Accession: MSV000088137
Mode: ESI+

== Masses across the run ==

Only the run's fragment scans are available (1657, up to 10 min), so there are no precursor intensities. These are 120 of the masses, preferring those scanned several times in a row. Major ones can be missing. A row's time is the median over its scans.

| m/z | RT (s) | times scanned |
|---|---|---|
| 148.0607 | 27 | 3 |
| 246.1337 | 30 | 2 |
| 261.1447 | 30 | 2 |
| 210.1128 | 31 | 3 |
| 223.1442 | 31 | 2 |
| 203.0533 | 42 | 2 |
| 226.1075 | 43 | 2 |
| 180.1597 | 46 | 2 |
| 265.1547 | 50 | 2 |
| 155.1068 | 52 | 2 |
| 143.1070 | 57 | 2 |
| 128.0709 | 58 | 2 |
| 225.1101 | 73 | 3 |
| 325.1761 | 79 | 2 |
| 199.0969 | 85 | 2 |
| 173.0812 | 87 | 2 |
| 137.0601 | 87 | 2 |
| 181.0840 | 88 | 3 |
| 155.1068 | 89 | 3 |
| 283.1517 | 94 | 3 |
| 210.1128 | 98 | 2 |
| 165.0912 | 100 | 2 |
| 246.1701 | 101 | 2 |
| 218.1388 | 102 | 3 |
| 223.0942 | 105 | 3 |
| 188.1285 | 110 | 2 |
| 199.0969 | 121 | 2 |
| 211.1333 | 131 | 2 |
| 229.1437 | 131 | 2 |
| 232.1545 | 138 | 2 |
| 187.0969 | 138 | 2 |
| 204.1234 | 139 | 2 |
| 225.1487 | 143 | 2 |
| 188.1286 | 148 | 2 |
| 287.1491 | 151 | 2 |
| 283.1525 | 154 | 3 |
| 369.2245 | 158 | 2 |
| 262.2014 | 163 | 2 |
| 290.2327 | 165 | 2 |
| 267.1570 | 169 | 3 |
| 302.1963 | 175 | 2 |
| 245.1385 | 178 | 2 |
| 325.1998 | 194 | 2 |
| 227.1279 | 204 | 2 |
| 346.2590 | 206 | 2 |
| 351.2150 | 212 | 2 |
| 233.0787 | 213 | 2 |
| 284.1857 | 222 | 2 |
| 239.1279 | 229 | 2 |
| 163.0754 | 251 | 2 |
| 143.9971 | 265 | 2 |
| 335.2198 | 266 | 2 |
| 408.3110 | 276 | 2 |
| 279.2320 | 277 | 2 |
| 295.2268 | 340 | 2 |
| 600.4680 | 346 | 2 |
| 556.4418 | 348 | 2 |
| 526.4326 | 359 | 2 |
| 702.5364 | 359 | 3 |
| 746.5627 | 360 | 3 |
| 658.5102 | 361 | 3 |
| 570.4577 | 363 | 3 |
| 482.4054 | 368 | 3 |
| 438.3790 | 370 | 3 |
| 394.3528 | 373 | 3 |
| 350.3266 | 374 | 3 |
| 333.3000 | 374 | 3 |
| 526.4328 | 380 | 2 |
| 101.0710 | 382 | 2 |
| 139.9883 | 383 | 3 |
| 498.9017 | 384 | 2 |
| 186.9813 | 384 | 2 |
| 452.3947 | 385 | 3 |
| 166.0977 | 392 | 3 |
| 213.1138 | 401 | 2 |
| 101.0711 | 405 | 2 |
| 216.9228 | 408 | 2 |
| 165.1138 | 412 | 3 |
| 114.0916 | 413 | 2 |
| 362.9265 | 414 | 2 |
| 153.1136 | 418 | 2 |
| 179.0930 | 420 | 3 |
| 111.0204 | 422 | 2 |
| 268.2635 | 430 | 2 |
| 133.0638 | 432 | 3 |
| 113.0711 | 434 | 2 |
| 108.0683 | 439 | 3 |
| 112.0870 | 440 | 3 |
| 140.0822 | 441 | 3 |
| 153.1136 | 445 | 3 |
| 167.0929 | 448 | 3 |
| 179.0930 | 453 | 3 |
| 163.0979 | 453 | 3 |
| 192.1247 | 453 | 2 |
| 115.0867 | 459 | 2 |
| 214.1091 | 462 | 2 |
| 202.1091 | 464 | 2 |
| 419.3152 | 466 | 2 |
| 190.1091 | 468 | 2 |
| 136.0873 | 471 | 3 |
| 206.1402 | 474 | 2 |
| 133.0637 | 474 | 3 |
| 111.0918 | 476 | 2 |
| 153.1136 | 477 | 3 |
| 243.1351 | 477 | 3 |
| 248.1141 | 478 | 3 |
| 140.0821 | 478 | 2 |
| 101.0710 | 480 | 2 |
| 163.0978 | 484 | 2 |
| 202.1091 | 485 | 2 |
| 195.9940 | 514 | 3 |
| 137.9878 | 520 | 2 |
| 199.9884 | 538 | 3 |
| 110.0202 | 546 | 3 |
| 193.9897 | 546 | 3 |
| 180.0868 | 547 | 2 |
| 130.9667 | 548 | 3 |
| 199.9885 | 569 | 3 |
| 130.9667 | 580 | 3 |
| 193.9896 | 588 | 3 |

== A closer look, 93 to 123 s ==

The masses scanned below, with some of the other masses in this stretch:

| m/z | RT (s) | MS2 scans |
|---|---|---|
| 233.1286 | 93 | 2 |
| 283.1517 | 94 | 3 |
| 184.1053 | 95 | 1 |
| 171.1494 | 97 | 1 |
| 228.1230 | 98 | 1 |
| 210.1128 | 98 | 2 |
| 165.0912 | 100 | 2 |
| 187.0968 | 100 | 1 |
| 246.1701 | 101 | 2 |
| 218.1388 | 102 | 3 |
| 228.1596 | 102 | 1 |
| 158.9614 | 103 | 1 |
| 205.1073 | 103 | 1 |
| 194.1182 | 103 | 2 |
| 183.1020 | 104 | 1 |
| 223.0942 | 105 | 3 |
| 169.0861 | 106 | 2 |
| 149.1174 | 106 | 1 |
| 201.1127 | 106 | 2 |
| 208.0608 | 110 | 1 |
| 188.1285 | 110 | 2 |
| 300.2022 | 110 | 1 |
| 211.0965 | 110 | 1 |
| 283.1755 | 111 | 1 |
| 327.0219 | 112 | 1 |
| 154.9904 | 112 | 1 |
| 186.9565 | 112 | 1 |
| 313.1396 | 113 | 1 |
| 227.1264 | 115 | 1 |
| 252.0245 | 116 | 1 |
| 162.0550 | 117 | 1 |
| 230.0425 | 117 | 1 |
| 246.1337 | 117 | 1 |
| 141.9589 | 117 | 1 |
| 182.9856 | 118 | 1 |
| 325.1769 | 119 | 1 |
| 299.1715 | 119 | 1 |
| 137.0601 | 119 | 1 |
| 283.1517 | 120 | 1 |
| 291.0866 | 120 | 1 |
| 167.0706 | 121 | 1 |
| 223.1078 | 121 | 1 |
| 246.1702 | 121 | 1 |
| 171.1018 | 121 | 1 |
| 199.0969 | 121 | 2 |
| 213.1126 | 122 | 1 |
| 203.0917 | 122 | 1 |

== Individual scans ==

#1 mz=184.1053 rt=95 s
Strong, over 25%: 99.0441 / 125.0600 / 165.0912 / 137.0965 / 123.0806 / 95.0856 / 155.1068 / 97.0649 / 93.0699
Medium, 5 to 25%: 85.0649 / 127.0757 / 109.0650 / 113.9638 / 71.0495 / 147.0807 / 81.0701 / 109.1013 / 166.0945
Likely formula C10H14O3 ([M+H]+, ion C10H15O3+). The selected precursor is its M+1 isotope peak.

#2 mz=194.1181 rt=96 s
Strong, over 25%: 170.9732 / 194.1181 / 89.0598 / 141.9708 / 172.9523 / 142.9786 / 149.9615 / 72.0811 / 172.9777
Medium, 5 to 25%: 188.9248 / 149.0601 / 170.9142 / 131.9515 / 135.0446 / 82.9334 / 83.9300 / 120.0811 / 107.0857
Tentative composition C11H16NO2+. A better scan would help confirm this. Some main peaks are unassigned, so the spectrum may be mixed.

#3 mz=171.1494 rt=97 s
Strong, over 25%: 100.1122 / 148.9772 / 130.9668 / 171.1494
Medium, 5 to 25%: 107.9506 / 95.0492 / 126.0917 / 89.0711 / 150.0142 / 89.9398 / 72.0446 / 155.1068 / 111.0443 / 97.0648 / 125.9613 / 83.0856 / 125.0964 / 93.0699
Tentative composition C9H19N2O+. Some main peaks are unassigned, so the spectrum may be mixed.

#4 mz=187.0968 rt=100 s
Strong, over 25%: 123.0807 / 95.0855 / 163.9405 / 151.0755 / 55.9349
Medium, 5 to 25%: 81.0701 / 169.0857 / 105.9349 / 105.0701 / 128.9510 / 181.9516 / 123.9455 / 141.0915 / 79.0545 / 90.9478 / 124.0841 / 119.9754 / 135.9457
Composition C9H15O4+; not identified further. A better scan would help confirm this.
Annotated peaks: 169.0857: C9H13O3+ loss of H2O; 151.0755: C9H11O2+ loss of 2 H2O; 141.0915: C8H13O2+ loss of CH2O2; 123.0807: C8H11O+ loss of CH2O2 + H2O; 105.0701: C8H9+; 95.0855: C7H11+ loss of C2H4O4; 81.0701: C6H9+; 79.0545: C6H7+

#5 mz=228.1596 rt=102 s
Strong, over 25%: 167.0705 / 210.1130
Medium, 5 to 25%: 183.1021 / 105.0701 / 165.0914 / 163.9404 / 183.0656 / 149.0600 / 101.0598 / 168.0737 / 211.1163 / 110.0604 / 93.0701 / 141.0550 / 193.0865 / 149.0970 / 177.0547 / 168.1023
Composition C12H22NO3+; not identified further. Some main peaks are unassigned, so the spectrum may be mixed.

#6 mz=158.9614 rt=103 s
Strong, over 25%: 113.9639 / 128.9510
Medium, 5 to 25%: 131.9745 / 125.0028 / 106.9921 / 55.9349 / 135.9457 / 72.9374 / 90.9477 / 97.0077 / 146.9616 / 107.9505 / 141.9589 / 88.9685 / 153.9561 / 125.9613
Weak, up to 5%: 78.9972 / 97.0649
Likely salt cluster ion.

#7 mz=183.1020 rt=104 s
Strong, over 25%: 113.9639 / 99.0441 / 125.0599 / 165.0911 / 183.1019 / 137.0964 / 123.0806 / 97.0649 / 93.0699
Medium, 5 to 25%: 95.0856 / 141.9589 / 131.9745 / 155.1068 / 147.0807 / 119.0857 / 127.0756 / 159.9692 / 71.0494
Likely formula C10H14O3 ([M+H]+, ion C10H15O3+).
Annotated peaks: 183.1019: C10H15O3+ precursor; 165.0911: C10H13O2+ loss of H2O; 155.1068: C9H15O2+ loss of CO; 147.0807: C10H11O+ loss of 2 H2O; 137.0964: C9H13O+ loss of CH2O2; 127.0756: C7H11O2+ loss of C3H4O; 125.0599: C7H9O2+ loss of C3H6O; 123.0806: C8H11O+ loss of C2H4O2; 119.0857: C9H11+ loss of CH2O2 + H2O; 99.0441: C5H7O2+ loss of C5H8O; 97.0649: C6H9O+ loss of C4H6O2; 95.0856: C7H11+ loss of C3H4O3; 93.0699: C7H9+ loss of C3H6O3; 71.0494: C4H7O+

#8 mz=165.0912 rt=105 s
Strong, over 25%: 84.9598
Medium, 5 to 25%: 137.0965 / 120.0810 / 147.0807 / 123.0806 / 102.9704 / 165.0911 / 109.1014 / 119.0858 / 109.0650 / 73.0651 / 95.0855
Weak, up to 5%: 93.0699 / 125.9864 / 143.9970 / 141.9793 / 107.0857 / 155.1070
Losses from the precursor: H2O to 147.0807, CO to 137.0965, C2H2O to 123.0806. Fragments with one fitting formula: 137.0965 C9H13O+, 123.0806 C8H11O+, 120.0810 C8H10N+, 119.0858 C9H11+, 109.1014 C8H13+, 109.0650 C7H9O+, 95.0855 C7H11+, 73.0651 C4H9O+.

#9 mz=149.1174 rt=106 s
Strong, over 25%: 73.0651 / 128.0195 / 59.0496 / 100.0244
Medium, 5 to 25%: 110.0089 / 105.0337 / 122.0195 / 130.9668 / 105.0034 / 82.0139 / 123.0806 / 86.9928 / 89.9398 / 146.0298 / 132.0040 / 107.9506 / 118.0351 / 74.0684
Likely formula C7H16O3 ([M+H]+, ion C7H17O3+). Some main peaks are unassigned, so the spectrum may be mixed.

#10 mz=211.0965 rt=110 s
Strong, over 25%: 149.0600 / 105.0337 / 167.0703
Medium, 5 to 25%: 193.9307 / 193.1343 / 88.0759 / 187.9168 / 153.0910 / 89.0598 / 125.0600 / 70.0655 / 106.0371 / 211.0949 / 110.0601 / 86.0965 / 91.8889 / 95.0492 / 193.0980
Likely formula C11H14O4 ([M+H]+, ion C11H15O4+).
Annotated peaks: 211.0949: C11H15O4+ precursor; 167.0703: C9H11O3+ loss of C2H4O; 153.0910: C9H13O2+ loss of C2H2O2; 149.0600: C9H9O2+ loss of C2H6O2; 125.0600: C7H9O2+ loss of C4H6O2; 105.0337: C7H5O+; 95.0492: C6H7O+; 89.0598: C4H9O2+
Ranked candidates for C11H14O4 [M+H]+: 2-(2-Hydroxyethoxy)ethyl benzoate, O=C(OCCOCCO)c1ccccc1, p=38%; something else, p=62%

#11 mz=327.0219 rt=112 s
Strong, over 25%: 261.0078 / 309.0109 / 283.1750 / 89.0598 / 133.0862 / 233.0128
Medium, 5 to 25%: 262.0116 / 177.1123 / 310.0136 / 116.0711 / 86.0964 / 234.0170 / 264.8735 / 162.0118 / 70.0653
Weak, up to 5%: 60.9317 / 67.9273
Tentatively Hirudonucleodisulfide b, CSc1c(C(O)CO)sc2nc3[nH]c(=O)[nH]c(=O)c3nc12 (C11H10N4O4S2, [M+H]+). Class: Pteridines and derivatives.
Annotated peaks: 309.0109: C11H9N4O3S2+ loss of H2O; 233.0128: C9H5N4O2S+ loss of C2H6O2S; 162.0118: C7H4N3S+
Ranked candidates for C11H10N4O4S2 [M+H]+: Hirudonucleodisulfide b, CSc1c(C(O)CO)sc2nc3[nH]c(=O)[nH]c(=O)c3nc12, p=60%; something else, p=40%

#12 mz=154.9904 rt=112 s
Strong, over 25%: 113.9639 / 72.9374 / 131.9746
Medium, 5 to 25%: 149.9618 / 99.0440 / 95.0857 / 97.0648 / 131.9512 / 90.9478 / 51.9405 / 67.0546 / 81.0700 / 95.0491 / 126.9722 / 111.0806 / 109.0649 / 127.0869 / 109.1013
Likely inorganic or metal-containing ion.

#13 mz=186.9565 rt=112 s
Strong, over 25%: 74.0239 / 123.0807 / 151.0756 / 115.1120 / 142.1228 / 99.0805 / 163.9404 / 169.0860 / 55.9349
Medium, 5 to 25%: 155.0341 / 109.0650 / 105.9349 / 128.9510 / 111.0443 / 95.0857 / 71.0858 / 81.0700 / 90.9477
Probably not a sample metabolite as such: iron adduct ion, FeC4H5NO4+. A better scan would help confirm this.

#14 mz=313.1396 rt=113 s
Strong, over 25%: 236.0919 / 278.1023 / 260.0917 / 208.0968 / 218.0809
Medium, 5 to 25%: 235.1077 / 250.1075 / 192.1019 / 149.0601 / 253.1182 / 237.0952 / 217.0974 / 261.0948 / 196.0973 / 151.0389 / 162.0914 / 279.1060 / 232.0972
Likely formula C14H20N2O6 ([M+H]+, ion C14H21N2O6+).
Annotated peaks: 278.1023: C14H16NO5+ loss of H2O + NH3; 260.0917: C14H14NO4+ loss of 2 H2O + NH3; 253.1182: C12H17N2O4+ loss of C2H4O2; 250.1075: C13H16NO4+ loss of CH5NO2; 236.0919: C12H14NO4+ loss of C2H7NO2; 235.1077: C12H15N2O3+ loss of C2H6O3; 232.0972: C13H14NO3+; 218.0809: C12H12NO3+; 217.0974: C12H13N2O2+; 208.0968: C11H14NO3+; 196.0973: C10H14NO3+; 192.1019: C11H14NO2+; 162.0914: C10H12NO+; 151.0389: C8H7O3+; 149.0601: C9H9O2+

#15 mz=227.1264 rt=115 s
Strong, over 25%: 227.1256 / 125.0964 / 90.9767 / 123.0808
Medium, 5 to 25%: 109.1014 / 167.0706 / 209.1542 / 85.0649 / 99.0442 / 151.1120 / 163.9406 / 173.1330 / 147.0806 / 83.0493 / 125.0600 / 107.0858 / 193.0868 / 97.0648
Fragments with one fitting formula: 151.1120 C10H15O+, 125.0964 C8H13O+, 125.0600 C7H9O2+, 123.0808 C8H11O+, 109.1014 C8H13+, 107.0858 C8H11+, 99.0442 C5H7O2+, 97.0648 C6H9O+, 85.0649 C5H9O+, 83.0493 C5H7O+.

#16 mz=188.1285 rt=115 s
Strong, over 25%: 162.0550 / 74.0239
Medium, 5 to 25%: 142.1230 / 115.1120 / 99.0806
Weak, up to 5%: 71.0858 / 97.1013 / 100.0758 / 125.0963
Composition C9H18NO3+; not identified further. Some main peaks are unassigned, so the spectrum may be mixed.

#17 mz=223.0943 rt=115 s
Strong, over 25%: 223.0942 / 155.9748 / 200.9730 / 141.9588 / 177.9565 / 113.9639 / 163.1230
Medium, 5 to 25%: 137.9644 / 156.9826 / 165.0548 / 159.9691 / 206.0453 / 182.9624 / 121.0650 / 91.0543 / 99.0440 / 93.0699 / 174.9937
Tentative composition C10H16NaO4+. A better scan would help confirm this. Some main peaks are unassigned, so the spectrum may be mixed.

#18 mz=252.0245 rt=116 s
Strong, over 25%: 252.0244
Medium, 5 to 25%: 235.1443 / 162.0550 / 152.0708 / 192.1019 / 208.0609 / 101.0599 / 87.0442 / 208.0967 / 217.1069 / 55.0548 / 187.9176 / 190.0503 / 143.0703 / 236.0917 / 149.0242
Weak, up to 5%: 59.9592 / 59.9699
Unassigned.

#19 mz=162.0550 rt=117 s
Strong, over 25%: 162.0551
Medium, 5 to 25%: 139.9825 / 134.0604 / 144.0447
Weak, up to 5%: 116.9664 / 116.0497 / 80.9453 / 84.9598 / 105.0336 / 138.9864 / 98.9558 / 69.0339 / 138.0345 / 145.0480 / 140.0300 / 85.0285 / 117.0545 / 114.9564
Composition C9H8NO2+; not identified further. Possibly formed in the source.

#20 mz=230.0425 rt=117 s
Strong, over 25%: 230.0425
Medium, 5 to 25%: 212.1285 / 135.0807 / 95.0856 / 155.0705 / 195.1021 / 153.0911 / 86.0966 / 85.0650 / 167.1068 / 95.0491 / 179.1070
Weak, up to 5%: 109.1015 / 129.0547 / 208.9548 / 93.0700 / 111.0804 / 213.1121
Composition C10H9NNaO4+; not identified further. This ion alone may not settle the call.

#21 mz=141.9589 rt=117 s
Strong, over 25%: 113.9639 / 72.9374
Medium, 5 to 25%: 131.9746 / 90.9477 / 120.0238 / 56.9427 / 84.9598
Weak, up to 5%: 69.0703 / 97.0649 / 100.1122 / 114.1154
Likely inorganic or metal-containing ion.

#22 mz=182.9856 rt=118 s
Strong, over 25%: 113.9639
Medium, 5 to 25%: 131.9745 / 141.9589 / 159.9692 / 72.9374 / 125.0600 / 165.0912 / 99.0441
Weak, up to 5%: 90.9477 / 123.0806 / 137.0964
Likely inorganic or metal-containing ion.

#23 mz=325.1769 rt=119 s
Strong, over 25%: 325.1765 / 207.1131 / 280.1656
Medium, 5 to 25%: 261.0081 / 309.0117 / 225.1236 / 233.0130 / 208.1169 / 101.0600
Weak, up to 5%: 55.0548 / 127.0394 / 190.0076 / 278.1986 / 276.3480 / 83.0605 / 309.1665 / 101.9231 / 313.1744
Tentative composition C16H25N2O5+. A better scan would help confirm this.

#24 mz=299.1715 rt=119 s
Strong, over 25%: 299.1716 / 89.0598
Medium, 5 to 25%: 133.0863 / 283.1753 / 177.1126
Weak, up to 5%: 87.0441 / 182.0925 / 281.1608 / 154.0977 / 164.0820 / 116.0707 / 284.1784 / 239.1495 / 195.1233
Tentative composition C13H23N4O4+. The call may need more than this one scan.
Annotated peaks: 299.1716: C13H23N4O4+ precursor; 281.1608: C13H21N4O3+ loss of H2O; 182.0925: C8H12N3O2+; 177.1126: C8H17O4+; 164.0820: C8H10N3O+; 154.0977: C7H12N3O+; 133.0863: C6H13O3+; 89.0598: C4H9O2+; 87.0441: C4H7O2+

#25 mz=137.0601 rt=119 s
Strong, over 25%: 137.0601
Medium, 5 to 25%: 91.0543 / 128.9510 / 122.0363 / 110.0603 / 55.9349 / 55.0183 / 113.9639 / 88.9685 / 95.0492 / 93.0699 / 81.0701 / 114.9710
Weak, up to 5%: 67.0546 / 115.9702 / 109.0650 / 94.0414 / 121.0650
Composition C8H9O2+; not identified further.

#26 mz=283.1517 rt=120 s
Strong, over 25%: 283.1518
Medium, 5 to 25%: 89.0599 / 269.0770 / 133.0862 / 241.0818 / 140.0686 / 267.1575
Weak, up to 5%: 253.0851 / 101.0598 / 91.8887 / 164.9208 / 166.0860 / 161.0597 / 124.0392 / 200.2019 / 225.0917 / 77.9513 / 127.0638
Tentative composition C13H24NaO5+. A better scan would help confirm this.

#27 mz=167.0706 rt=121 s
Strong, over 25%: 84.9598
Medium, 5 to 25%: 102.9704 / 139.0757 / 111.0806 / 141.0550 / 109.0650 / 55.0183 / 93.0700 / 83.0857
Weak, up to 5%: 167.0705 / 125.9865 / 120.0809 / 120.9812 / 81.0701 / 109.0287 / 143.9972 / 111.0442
Composition C9H11O3+; not identified further. Some main peaks are unassigned, so the spectrum may be mixed.

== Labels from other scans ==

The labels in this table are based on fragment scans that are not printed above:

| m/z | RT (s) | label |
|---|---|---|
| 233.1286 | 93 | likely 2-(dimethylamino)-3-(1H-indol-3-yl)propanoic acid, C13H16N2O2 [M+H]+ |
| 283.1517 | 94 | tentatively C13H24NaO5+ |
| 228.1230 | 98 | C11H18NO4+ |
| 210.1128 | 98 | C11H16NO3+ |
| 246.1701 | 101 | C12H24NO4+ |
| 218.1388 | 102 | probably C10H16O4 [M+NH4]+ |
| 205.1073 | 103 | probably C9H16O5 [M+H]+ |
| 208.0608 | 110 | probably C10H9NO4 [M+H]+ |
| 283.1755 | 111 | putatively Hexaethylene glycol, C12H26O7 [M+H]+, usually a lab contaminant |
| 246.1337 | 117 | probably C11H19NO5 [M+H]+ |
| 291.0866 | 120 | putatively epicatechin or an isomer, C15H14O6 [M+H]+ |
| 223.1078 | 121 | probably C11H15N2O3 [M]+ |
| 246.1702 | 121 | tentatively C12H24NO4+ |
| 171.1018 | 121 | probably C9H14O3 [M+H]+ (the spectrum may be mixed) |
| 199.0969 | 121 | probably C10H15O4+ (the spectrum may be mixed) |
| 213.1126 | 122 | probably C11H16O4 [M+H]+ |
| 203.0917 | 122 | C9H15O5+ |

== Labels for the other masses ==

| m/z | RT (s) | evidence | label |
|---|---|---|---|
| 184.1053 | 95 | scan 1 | perhaps an isotope peak of C10H15O3+ |
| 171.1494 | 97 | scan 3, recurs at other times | tentatively C9H19N2O+ (the spectrum may be mixed) (perhaps background, or a peak's tail) |
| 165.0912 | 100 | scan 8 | unlabelled |
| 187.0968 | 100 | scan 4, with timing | probably [M+H-H2O]+ of the molecule that gives 205.1073 (C9H16O5) |
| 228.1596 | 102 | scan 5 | probably C12H22NO3+ (the spectrum may be mixed) |
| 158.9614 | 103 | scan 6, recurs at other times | probably a salt cluster ion (perhaps background, or a peak's tail) |
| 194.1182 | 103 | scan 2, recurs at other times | tentatively C11H16NO2+ (the spectrum may be mixed) (perhaps background, or a peak's tail) |
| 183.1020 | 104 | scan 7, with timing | probably [M+H-H2O]+ of the molecule that gives 218.1388 (C10H16O4) |
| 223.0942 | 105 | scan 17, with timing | probably [M+Na]+ of the molecule that gives 218.1388 (C10H16O4) |
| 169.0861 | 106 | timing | probably [M+H-2H2O]+ of the molecule that gives 205.1073 (C9H16O5) |
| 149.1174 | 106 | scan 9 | probably C7H16O3 [M+H]+ (the spectrum may be mixed) |
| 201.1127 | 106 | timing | probably [M+H]+ of the molecule that gives 218.1388 (C10H16O4) |
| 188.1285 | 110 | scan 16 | probably C9H18NO3+ (the spectrum may be mixed) |
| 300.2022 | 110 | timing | probably [M+NH4]+ of the molecule that gives 283.1755 (putatively Hexaethylene glycol), usually a lab contaminant |
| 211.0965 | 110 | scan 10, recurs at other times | probably C11H14O4 [M+H]+ (perhaps background, or a peak's tail) |
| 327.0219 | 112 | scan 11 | tentatively Hirudonucleodisulfide b, C11H10N4O4S2 [M+H]+ |
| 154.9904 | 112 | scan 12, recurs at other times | probably an inorganic or metal-containing ion (perhaps background, or a peak's tail) |
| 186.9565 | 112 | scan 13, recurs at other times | probably an iron adduct ion (perhaps background, or a peak's tail) |
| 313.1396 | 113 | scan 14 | probably C14H20N2O6 [M+H]+ |
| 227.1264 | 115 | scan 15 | unlabelled |
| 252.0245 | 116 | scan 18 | unlabelled |
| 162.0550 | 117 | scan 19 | probably C9H8NO2+ |
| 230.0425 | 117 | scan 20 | probably C10H9NNaO4+ |
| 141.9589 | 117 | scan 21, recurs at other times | probably an inorganic or metal-containing ion (perhaps background, or a peak's tail) |
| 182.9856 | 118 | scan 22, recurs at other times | probably an inorganic or metal-containing ion (perhaps background, or a peak's tail) |
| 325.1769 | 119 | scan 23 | tentatively C16H25N2O5+ |
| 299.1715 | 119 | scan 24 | tentatively C13H23N4O4+ |
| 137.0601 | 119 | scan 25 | probably C8H9O2+ |
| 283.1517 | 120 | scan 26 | tentatively C13H24NaO5+ |
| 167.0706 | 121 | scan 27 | probably C9H11O3+ (the spectrum may be mixed) |

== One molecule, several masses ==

- At 102 s, 4 masses probably come from one molecule, C10H16O4: 218.1388 [M+NH4]+, 201.1127 [M+H]+, 223.0942 [M+Na]+ and 183.1020 [M+H-H2O]+.
- At 103 s, 3 masses probably come from one molecule, C9H16O5: 205.1073 [M+H]+, 187.0968 [M+H-H2O]+ and 169.0861 [M+H-2H2O]+.
- At 111 s, 2 masses probably come from one molecule, putatively Hexaethylene glycol (C12H26O7), usually a lab contaminant: 283.1755 [M+H]+ and 300.2022 [M+NH4]+.